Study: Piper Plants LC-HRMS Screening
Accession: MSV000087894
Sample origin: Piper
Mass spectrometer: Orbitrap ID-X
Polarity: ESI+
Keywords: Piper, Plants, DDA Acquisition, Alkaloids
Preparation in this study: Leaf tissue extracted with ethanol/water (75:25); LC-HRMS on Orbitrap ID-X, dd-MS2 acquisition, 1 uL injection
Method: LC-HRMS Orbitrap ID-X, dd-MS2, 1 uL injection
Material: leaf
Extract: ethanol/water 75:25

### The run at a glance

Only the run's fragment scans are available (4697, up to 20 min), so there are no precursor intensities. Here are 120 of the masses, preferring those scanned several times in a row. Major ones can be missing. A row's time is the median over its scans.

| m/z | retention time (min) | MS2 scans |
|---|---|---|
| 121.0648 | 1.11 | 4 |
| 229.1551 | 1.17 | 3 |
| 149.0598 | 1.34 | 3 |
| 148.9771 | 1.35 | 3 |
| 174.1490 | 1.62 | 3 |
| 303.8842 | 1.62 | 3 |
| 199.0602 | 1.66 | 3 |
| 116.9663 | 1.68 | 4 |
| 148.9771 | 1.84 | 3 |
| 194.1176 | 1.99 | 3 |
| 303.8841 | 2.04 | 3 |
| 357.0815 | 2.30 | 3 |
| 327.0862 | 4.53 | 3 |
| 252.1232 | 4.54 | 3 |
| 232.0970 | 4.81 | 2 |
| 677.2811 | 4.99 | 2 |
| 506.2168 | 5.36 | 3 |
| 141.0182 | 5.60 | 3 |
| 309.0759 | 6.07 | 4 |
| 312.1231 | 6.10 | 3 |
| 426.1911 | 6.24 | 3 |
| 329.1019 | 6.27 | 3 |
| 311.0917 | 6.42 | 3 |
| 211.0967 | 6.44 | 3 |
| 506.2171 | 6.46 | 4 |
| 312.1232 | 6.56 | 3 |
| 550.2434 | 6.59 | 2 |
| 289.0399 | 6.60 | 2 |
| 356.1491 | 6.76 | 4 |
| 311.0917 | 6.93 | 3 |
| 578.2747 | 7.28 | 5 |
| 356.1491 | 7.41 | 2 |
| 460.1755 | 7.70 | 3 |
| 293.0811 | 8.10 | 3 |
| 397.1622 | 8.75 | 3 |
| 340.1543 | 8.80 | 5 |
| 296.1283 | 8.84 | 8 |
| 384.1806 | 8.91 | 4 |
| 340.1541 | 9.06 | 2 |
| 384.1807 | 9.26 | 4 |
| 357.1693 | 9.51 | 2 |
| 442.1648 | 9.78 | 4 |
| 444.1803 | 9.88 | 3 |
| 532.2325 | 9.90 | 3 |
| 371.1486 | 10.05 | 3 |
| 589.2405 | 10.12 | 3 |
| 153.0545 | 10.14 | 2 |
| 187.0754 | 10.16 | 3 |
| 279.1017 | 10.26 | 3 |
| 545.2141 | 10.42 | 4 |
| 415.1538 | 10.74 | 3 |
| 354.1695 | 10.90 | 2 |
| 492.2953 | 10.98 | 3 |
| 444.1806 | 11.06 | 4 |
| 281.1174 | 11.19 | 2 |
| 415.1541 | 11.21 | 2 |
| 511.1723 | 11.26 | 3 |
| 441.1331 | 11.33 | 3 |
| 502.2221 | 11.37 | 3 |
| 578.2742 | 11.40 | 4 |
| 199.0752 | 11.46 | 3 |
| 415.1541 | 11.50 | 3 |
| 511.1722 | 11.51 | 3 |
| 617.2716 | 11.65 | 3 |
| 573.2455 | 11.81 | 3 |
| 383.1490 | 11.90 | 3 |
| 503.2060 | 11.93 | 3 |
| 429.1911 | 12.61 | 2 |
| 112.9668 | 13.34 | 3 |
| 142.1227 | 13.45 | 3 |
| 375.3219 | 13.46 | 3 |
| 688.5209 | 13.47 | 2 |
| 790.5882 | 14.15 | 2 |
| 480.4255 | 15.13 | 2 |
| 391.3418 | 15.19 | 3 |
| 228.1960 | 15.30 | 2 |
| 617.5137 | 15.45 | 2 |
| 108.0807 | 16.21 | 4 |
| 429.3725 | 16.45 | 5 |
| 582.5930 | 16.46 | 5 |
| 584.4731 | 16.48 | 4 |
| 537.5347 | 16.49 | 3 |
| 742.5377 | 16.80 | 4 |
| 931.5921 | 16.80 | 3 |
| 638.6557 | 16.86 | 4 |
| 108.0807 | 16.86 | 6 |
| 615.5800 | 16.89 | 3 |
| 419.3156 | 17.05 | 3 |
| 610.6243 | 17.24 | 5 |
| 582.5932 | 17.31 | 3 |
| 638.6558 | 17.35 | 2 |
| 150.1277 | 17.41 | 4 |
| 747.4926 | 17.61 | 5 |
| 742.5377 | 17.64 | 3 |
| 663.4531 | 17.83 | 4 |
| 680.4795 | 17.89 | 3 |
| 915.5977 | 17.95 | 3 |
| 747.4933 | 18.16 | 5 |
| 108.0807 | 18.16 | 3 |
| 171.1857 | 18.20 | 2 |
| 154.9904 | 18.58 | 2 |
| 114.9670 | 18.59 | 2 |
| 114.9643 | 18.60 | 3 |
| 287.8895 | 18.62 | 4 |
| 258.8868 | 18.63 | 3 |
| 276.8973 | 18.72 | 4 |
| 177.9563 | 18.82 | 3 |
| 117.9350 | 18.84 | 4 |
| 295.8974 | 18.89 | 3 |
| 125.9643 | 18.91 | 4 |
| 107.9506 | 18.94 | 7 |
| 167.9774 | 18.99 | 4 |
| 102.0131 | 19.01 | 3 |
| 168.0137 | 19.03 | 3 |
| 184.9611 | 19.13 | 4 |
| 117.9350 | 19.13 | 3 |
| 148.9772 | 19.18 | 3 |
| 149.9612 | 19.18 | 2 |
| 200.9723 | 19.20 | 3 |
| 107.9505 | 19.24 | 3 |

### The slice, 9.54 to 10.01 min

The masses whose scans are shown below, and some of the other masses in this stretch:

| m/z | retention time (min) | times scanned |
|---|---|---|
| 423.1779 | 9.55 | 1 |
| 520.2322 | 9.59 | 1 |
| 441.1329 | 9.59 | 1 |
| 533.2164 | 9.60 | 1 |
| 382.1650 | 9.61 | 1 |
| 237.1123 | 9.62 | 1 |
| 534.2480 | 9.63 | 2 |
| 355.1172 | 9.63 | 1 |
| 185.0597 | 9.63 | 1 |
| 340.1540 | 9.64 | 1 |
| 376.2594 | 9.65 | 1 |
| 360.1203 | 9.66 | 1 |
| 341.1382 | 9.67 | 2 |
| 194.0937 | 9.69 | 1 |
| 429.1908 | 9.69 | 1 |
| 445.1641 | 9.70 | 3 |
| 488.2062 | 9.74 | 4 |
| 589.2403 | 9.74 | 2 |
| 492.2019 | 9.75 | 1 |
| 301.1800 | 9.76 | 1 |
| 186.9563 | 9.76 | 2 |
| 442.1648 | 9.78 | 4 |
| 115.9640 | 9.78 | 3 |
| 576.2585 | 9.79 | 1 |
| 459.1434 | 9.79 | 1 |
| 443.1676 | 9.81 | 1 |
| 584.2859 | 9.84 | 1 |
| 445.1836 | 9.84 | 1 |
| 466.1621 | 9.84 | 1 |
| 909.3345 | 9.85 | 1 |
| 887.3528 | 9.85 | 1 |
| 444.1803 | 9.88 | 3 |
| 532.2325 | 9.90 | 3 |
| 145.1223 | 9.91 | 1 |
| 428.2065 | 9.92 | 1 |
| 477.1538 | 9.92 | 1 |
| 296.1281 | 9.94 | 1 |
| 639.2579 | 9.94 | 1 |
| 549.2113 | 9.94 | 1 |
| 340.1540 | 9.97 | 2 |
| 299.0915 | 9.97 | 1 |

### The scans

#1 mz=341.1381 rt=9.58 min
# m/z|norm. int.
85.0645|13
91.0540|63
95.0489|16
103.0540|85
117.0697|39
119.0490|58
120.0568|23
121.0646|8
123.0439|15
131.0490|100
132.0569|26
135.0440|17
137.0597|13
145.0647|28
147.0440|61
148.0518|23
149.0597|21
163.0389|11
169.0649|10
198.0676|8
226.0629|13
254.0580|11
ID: Composition C20H21O5+; not identified further. (p = 1.00).
Peak formulas, by exact mass:
- 226.0629 C14H10O3+•
- 169.0649 C12H9O+
- 163.0389 C9H7O3+
- 149.0597 C9H9O2+
- 148.0518 C9H8O2+•
- 147.0440 C9H7O2+
- 145.0647 C10H9O+
- 137.0597 C8H9O2+
- 135.0440 C8H7O2+
- 132.0569 C9H8O+•
- 131.0490 C9H7O+
- 123.0439 C7H7O2+
- 121.0646 C8H9O+
- 120.0568 C8H8O+•
- 119.0490 C8H7O+
- 117.0697 C9H9+
- 103.0540 C8H7+
- 95.0489 C6H7O+
- 91.0540 C7H7+
- 85.0645 C5H9O+

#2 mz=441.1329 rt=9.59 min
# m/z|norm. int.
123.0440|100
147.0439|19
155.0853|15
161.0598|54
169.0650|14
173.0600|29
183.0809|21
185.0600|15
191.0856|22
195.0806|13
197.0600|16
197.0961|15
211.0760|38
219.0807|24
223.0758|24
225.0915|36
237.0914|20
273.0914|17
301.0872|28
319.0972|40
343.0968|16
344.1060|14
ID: Tentative composition C27H21O6+. Another ion of the same compound would help confirm this. (p = 0.61).
Peak formulas, by exact mass:
- 343.0968 C22H15O4+ (C5H6O2 lost)
- 273.0914 C19H13O2+
- 237.0914 C16H13O2+
- 225.0915 C15H13O2+
- 223.0758 C15H11O2+
- 219.0807 C16H11O+
- 197.0961 C14H13O+
- 197.0600 C13H9O2+
- 195.0806 C14H11O+
- 191.0856 C15H11+
- 185.0600 C12H9O2+
- 183.0809 C13H11O+
- 173.0600 C11H9O2+
- 169.0650 C12H9O+
- 161.0598 C10H9O2+
- 155.0853 C12H11+
- 147.0439 C9H7O2+
- 123.0440 C7H7O2+

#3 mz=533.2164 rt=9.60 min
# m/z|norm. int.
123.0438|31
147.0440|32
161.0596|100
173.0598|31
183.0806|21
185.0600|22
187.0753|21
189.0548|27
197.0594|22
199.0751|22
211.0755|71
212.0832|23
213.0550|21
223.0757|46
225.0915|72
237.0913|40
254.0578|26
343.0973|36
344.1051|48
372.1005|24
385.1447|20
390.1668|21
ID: By mass alone: 123.0438 C7H7O2+. No formula scored well. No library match.

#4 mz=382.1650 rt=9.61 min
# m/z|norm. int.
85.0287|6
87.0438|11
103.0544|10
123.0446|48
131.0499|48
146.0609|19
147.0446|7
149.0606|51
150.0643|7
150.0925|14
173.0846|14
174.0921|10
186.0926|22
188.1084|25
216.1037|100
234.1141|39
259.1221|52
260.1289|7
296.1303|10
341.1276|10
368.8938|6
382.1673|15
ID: Composition C22H24NO5+; not identified further. Another ion of the same compound would help confirm this.

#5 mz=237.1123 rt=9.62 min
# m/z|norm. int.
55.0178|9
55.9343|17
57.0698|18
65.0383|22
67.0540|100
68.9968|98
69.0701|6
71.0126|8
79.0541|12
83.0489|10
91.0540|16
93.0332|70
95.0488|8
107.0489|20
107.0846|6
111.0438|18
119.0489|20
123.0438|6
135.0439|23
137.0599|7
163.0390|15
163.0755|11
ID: C13H17O4+; most likely C13H16O4 as [M+H]+. No structure assigned. (p = 0.96).
Peak formulas, by exact mass:
- 163.0755 C10H11O2+ (C3H6O2 lost)
- 163.0390 C9H7O3+ (C4H10O lost)
- 137.0599 C8H9O2+
- 135.0439 C8H7O2+
- 123.0438 C7H7O2+
- 119.0489 C8H7O+
- 111.0438 C6H7O2+
- 107.0846 C8H11+
- 107.0489 C7H7O+
- 95.0488 C6H7O+
- 93.0332 C6H5O+
- 91.0540 C7H7+
- 83.0489 C5H7O+
- 79.0541 C6H7+
- 71.0126 C3H3O2+
- 69.0701 C5H9+
- 68.9968 C3HO2+
- 67.0540 C5H7+
- 65.0383 C5H5+
- 57.0698 C4H9+
- 55.0178 C3H3O+

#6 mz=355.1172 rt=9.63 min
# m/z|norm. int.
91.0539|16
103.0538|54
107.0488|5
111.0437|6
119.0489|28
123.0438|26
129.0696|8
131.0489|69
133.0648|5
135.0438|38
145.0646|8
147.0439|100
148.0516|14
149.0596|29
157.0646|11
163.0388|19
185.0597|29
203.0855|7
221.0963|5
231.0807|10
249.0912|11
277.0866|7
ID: C20H19O6+; most likely C20H18O6 as [M+H]+. No structure assigned. (p = 0.76).
Peak formulas, by exact mass:
- 249.0912 C17H13O2+
- 231.0807 C17H11O+
- 221.0963 C16H13O+
- 203.0855 C16H11+
- 185.0597 C12H9O2+
- 163.0388 C9H7O3+
- 157.0646 C11H9O+
- 149.0596 C9H9O2+
- 148.0516 C9H8O2+•
- 147.0439 C9H7O2+
- 145.0646 C10H9O+
- 135.0438 C8H7O2+
- 133.0648 C9H9O+
- 131.0489 C9H7O+
- 129.0696 C10H9+
- 123.0438 C7H7O2+
- 119.0489 C8H7O+
- 111.0437 C6H7O2+
- 107.0488 C7H7O+
- 103.0538 C8H7+
- 91.0539 C7H7+

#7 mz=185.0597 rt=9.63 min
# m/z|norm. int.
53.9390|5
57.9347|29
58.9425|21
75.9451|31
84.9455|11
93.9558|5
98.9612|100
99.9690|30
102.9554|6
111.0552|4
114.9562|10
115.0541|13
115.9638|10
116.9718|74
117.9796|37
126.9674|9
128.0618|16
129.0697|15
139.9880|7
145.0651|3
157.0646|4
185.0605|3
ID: Tentative composition C12H9O2+. Much of the strong signal is not assigned to this ion.

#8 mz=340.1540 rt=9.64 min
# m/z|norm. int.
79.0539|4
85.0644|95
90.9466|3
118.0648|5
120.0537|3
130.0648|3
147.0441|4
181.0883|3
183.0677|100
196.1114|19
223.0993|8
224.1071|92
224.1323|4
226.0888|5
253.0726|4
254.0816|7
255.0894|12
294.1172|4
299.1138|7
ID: Tentative composition C20H22NO4+. (p = 0.51).
Peak formulas, by exact mass:
- 255.0894 C15H13NO3+•
- 254.0816 C15H12NO3+ (C5H10O lost)
- 224.1071 C15H14NO+
- 196.1114 C14H14N+
- 183.0677 C12H9NO+•
- 118.0648 C8H8N+
- 85.0644 C5H9O+

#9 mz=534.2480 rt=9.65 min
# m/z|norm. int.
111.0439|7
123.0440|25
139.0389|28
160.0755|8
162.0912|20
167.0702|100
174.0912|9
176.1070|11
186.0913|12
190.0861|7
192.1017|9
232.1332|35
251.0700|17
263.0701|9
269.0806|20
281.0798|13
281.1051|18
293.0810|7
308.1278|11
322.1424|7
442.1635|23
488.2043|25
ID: Neutral losses: C2H6O to 488.2043. Formula candidates: C31H36NO7+, score 0.62; C23H40N3O9S+, score 0.15. If C31H36NO7+: assigned product ions: 488.2043 C29H30NO6+, 322.1424 C20H20NO3+, 308.1278 C19H18NO3+, 293.0810 C18H13O4+, 281.0798 C17H13O4+, 269.0806 C16H13O4+, 263.0701 C17H11O3+, 251.0700 C16H11O3+, 232.1332 C14H18NO2+, 192.1017 C11H14NO2+, 190.0861 C11H12NO2+, 186.0913 C12H12NO+, 176.1070 C11H14NO+, 174.0912 C11H12NO+, 167.0702 C9H11O3+, 162.0912 C10H12NO+, 160.0755 C10H10NO+, 139.0389 C7H7O3+, 123.0440 C7H7O2+, 111.0439 C6H7O2+. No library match.

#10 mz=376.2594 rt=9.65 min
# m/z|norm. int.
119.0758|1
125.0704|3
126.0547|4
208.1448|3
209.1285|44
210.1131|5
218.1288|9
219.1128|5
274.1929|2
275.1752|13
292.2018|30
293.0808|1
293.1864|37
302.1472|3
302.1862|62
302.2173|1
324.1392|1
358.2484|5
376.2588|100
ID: [M+H]+ of C21H33N3O3; best candidate, uncertain: CC(C)(C)C(=O)Nc1cc(NC(=O)C(C)(C)C)cc(NC(=O)C(C)(C)C)c1. (p = 0.70).
Peak formulas, by exact mass:
- 376.2588 precursor
- 358.2484 C21H32N3O2+ (H2O lost)
- 302.1862 C17H24N3O2+ (C4H10O lost)
- 293.1864 C16H25N2O3+ (C5H9N lost)
- 292.2018 C16H26N3O2+ (C5H8O lost)
- 275.1752 C16H23N2O2+
- 219.1128 C12H15N2O2+
- 218.1288 C12H16N3O+
- 209.1285 C11H17N2O2+
- 208.1448 C11H18N3O+
- 126.0547 C6H8NO2+
- 125.0704 C6H9N2O+
Chance of each structure for C21H33N3O3 [M+H]+:
- CC(C)(C)C(=O)Nc1cc(NC(=O)C(C)(C)C)cc(NC(=O)C(C)(C)C)c1: 70%
- something else: 30%

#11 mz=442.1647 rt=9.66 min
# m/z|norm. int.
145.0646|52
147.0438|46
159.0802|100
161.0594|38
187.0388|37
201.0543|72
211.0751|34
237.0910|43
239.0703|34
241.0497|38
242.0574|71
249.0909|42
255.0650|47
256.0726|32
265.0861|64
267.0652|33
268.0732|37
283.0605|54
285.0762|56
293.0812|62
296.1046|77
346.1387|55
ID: Formula candidates: C19H30N3O5P2+, score 0.11. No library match.

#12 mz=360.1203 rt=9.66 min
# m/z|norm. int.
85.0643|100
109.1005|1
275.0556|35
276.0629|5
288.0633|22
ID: Formula candidates: C15H23NO7P+, score 0.52. If C15H23NO7P+: fragments: 288.0633 C11H15NO6P+, 276.0629 C10H15NO6P+, 85.0643 C5H9O+. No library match.

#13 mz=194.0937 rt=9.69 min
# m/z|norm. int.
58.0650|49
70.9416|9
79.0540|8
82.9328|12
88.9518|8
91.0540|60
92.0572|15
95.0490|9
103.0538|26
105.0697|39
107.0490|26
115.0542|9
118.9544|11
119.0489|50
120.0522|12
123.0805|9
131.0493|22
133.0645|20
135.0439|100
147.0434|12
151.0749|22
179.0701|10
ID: By mass alone: 123.0805 C8H11O+, 115.0542 C9H7+, 107.0490 C7H7O+, 105.0697 C8H9+, 103.0538 C8H7+, 95.0490 C6H7O+, 91.0540 C7H7+, 79.0540 C6H7+, 58.0650 C3H8N+. Possible markers: 91.0540 (benzyl or tropylium). No formula scored well. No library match.

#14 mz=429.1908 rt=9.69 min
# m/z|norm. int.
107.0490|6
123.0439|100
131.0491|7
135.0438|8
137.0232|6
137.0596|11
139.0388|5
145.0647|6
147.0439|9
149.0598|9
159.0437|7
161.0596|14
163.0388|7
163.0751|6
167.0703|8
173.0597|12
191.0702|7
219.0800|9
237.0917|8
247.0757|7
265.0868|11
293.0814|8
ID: Tentative composition C24H29O7+. (p = 0.83).
Peak formulas, by exact mass:
- 219.0800 C16H11O+
- 191.0702 C11H11O3+
- 173.0597 C11H9O2+
- 167.0703 C9H11O3+
- 163.0751 C10H11O2+
- 163.0388 C9H7O3+
- 161.0596 C10H9O2+
- 159.0437 C10H7O2+
- 149.0598 C9H9O2+
- 147.0439 C9H7O2+
- 145.0647 C10H9O+
- 139.0388 C7H7O3+
- 137.0596 C8H9O2+
- 137.0232 C7H5O3+
- 135.0438 C8H7O2+
- 131.0491 C9H7O+
- 123.0439 C7H7O2+
- 107.0490 C7H7O+

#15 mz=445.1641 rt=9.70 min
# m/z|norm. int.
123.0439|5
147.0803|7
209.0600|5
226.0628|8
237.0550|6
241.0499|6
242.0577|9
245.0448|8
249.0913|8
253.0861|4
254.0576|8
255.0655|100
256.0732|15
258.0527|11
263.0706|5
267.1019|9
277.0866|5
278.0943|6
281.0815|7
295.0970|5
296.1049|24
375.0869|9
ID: C27H25O6+; most likely C27H24O6 as [M+H]+. No structure assigned. (p = 0.77).
Peak formulas, by exact mass:
- 267.1019 C17H15O3+
- 263.0706 C17H11O3+
- 258.0527 C14H10O5+•
- 256.0732 C15H12O4+•
- 255.0655 C15H11O4+
- 253.0861 C16H13O3+
- 249.0913 C17H13O2+
- 245.0448 C13H9O5+
- 241.0499 C14H9O4+
- 237.0550 C15H9O3+
- 209.0600 C14H9O2+
- 147.0803 C10H11O+
- 123.0439 C7H7O2+

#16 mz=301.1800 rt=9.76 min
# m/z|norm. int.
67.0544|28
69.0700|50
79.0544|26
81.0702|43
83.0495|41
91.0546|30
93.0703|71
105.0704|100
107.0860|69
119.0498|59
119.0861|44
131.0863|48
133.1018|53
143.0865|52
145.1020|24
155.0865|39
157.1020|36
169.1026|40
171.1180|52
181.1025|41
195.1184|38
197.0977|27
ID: By mass alone: 83.0495 C5H7O+, 81.0702 C6H9+, 79.0544 C6H7+, 69.0700 C5H9+, 67.0544 C5H7+. No formula scored well. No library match.

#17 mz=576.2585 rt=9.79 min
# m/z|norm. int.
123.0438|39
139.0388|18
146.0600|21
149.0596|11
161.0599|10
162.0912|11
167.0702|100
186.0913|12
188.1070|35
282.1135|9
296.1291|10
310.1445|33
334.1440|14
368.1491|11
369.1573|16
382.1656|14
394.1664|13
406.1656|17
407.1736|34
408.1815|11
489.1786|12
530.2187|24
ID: By mass alone: 167.0702 C9H11O3+, 139.0388 C7H7O3+, 123.0438 C7H7O2+. No formula scored well. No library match.

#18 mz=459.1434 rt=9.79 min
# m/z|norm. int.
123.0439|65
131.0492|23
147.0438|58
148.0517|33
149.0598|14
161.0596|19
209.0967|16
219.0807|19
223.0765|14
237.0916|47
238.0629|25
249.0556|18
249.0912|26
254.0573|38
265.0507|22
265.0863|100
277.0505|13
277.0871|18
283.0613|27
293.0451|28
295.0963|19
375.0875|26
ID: C27H23O7+; most likely C27H22O7 as [M+H]+. No structure assigned. (p = 0.77).
Peak formulas, by exact mass:
- 295.0963 C18H15O4+
- 265.0863 C17H13O3+
- 254.0573 C15H10O4+•
- 249.0912 C17H13O2+
- 238.0629 C15H10O3+•
- 219.0807 C16H11O+
- 161.0596 C10H9O2+
- 149.0598 C9H9O2+
- 148.0517 C9H8O2+•
- 147.0438 C9H7O2+
- 131.0492 C9H7O+
- 123.0439 C7H7O2+

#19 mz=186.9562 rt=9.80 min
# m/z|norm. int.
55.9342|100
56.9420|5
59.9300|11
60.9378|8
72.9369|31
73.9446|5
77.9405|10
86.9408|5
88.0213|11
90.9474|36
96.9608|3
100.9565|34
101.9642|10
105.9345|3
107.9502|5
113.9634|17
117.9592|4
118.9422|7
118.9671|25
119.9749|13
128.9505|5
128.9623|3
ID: Likely inorganic or metal-containing ion. (p = 0.80)

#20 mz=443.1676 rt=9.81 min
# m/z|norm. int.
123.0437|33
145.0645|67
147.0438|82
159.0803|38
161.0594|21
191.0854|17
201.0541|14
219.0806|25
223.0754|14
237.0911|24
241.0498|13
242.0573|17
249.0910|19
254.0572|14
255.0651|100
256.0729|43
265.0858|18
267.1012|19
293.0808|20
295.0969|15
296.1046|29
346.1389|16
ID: Tentative composition C22H28NaO8+. (p = 0.77).
Peak formulas, by exact mass:
- 346.1389 C17H23NaO6+•
- 267.1012 C17H15O3+
- 256.0729 C15H12O4+•
- 255.0651 C15H11O4+
- 242.0573 C14H10O4+•
- 241.0498 C14H9O4+
- 237.0911 C16H13O2+
- 223.0754 C15H11O2+
- 219.0806 C16H11O+
- 201.0541 C12H9O3+
- 191.0854 C15H11+
- 161.0594 C10H9O2+
- 159.0803 C11H11O+
- 147.0438 C9H7O2+
- 145.0645 C10H9O+
- 123.0437 C7H7O2+

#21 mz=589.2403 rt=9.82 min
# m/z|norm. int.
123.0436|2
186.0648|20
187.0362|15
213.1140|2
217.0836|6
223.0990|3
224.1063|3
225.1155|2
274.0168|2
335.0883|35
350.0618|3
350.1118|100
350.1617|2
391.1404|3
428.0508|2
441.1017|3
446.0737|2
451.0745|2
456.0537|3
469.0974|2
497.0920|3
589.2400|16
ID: C32H38NaO9+; most likely C32H38O9 as [M+Na]+. No structure assigned. (p = 0.82).
Peak formulas, by exact mass:
- 589.2400 precursor
- 350.1118 C19H19NaO5+•
- 335.0883 C18H16NaO5+
- 217.0836 C11H14NaO3+
- 187.0362 C9H8NaO3+
- 186.0648 C10H11NaO2+•

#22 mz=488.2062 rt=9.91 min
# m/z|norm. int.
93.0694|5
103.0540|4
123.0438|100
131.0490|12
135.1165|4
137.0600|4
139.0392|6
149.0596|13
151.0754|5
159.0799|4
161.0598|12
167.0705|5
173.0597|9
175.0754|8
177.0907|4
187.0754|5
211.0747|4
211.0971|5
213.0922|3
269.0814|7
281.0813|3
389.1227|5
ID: Tentative composition C29H30NO6+. (p = 0.57).
Peak formulas, by exact mass:
- 187.0754 C12H11O2+
- 175.0754 C11H11O2+
- 173.0597 C11H9O2+
- 167.0705 C9H11O3+
- 161.0598 C10H9O2+
- 159.0799 C11H11O+
- 151.0754 C9H11O2+
- 149.0596 C9H9O2+
- 139.0392 C7H7O3+
- 135.1165 C10H15+
- 131.0490 C9H7O+
- 123.0438 C7H7O2+
- 93.0694 C7H9+

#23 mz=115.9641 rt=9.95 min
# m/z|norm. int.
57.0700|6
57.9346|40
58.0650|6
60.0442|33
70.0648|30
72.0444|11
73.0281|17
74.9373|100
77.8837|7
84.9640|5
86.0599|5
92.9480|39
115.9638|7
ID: Probably not a sample metabolite as such: nickel adduct ion, NiC2H4NO+. (p = 0.86)

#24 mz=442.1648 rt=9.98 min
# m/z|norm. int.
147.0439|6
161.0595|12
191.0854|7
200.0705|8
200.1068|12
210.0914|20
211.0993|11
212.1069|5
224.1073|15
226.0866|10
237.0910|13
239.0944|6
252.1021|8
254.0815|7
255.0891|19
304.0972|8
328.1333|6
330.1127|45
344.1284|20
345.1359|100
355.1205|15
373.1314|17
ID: Formula candidates: C19H28N3O7S+, score 0.12. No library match.

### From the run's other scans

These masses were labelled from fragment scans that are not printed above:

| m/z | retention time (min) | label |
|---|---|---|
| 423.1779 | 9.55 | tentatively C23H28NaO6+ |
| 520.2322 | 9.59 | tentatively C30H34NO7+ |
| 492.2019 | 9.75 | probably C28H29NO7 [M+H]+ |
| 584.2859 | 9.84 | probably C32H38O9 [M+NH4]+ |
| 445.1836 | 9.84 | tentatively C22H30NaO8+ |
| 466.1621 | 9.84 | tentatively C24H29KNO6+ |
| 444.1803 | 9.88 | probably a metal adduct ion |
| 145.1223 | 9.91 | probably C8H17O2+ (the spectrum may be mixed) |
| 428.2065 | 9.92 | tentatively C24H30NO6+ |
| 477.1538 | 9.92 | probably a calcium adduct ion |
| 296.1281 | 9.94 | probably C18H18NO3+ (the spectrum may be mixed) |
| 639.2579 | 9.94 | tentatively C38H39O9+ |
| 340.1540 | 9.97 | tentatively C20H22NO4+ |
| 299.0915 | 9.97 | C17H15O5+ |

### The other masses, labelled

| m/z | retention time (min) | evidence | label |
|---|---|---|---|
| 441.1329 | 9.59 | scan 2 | tentatively C27H21O6+ |
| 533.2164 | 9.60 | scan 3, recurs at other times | unknown (perhaps background, or a peak's tail) |
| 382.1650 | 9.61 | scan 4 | probably C22H24NO5+ |
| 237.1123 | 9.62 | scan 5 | probably C13H16O4 [M+H]+ |
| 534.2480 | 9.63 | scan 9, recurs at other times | unknown (perhaps background, or a peak's tail) |
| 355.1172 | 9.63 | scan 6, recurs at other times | probably C20H18O6 [M+H]+ (perhaps background, or a peak's tail) |
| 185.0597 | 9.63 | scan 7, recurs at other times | tentatively C12H9O2+ (the spectrum may be mixed) (perhaps background, or a peak's tail) |
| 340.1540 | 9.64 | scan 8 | tentatively C20H22NO4+ |
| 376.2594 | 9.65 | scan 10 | tentatively CC(C)(C)C(=O)Nc1cc(NC(=O)C(C)(C)C)cc(NC(=O)C(C)(C)C)c1, C21H33N3O3 [M+H]+, usually a lab contaminant |
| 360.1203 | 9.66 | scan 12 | unknown |
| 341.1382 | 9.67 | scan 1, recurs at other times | C20H21O5+ (perhaps background, or a peak's tail) |
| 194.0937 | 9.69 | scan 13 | unknown |
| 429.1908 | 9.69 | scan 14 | tentatively C24H29O7+ |
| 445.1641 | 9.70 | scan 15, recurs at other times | probably C27H24O6 [M+H]+ (perhaps background, or a peak's tail) |
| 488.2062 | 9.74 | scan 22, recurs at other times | tentatively C29H30NO6+ (perhaps background, or a peak's tail) |
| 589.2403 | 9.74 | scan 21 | probably C32H38O9 [M+Na]+ |
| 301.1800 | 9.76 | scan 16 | unknown |
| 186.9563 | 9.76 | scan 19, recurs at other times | probably an inorganic or metal-containing ion (perhaps background, or a peak's tail) |
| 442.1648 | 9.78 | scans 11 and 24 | unknown |
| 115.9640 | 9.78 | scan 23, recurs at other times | probably a nickel adduct ion (perhaps background, or a peak's tail) |
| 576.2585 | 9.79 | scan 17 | unknown |
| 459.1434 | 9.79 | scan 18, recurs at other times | probably C27H22O7 [M+H]+ (perhaps background, or a peak's tail) |
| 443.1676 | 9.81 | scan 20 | tentatively C22H28NaO8+ |
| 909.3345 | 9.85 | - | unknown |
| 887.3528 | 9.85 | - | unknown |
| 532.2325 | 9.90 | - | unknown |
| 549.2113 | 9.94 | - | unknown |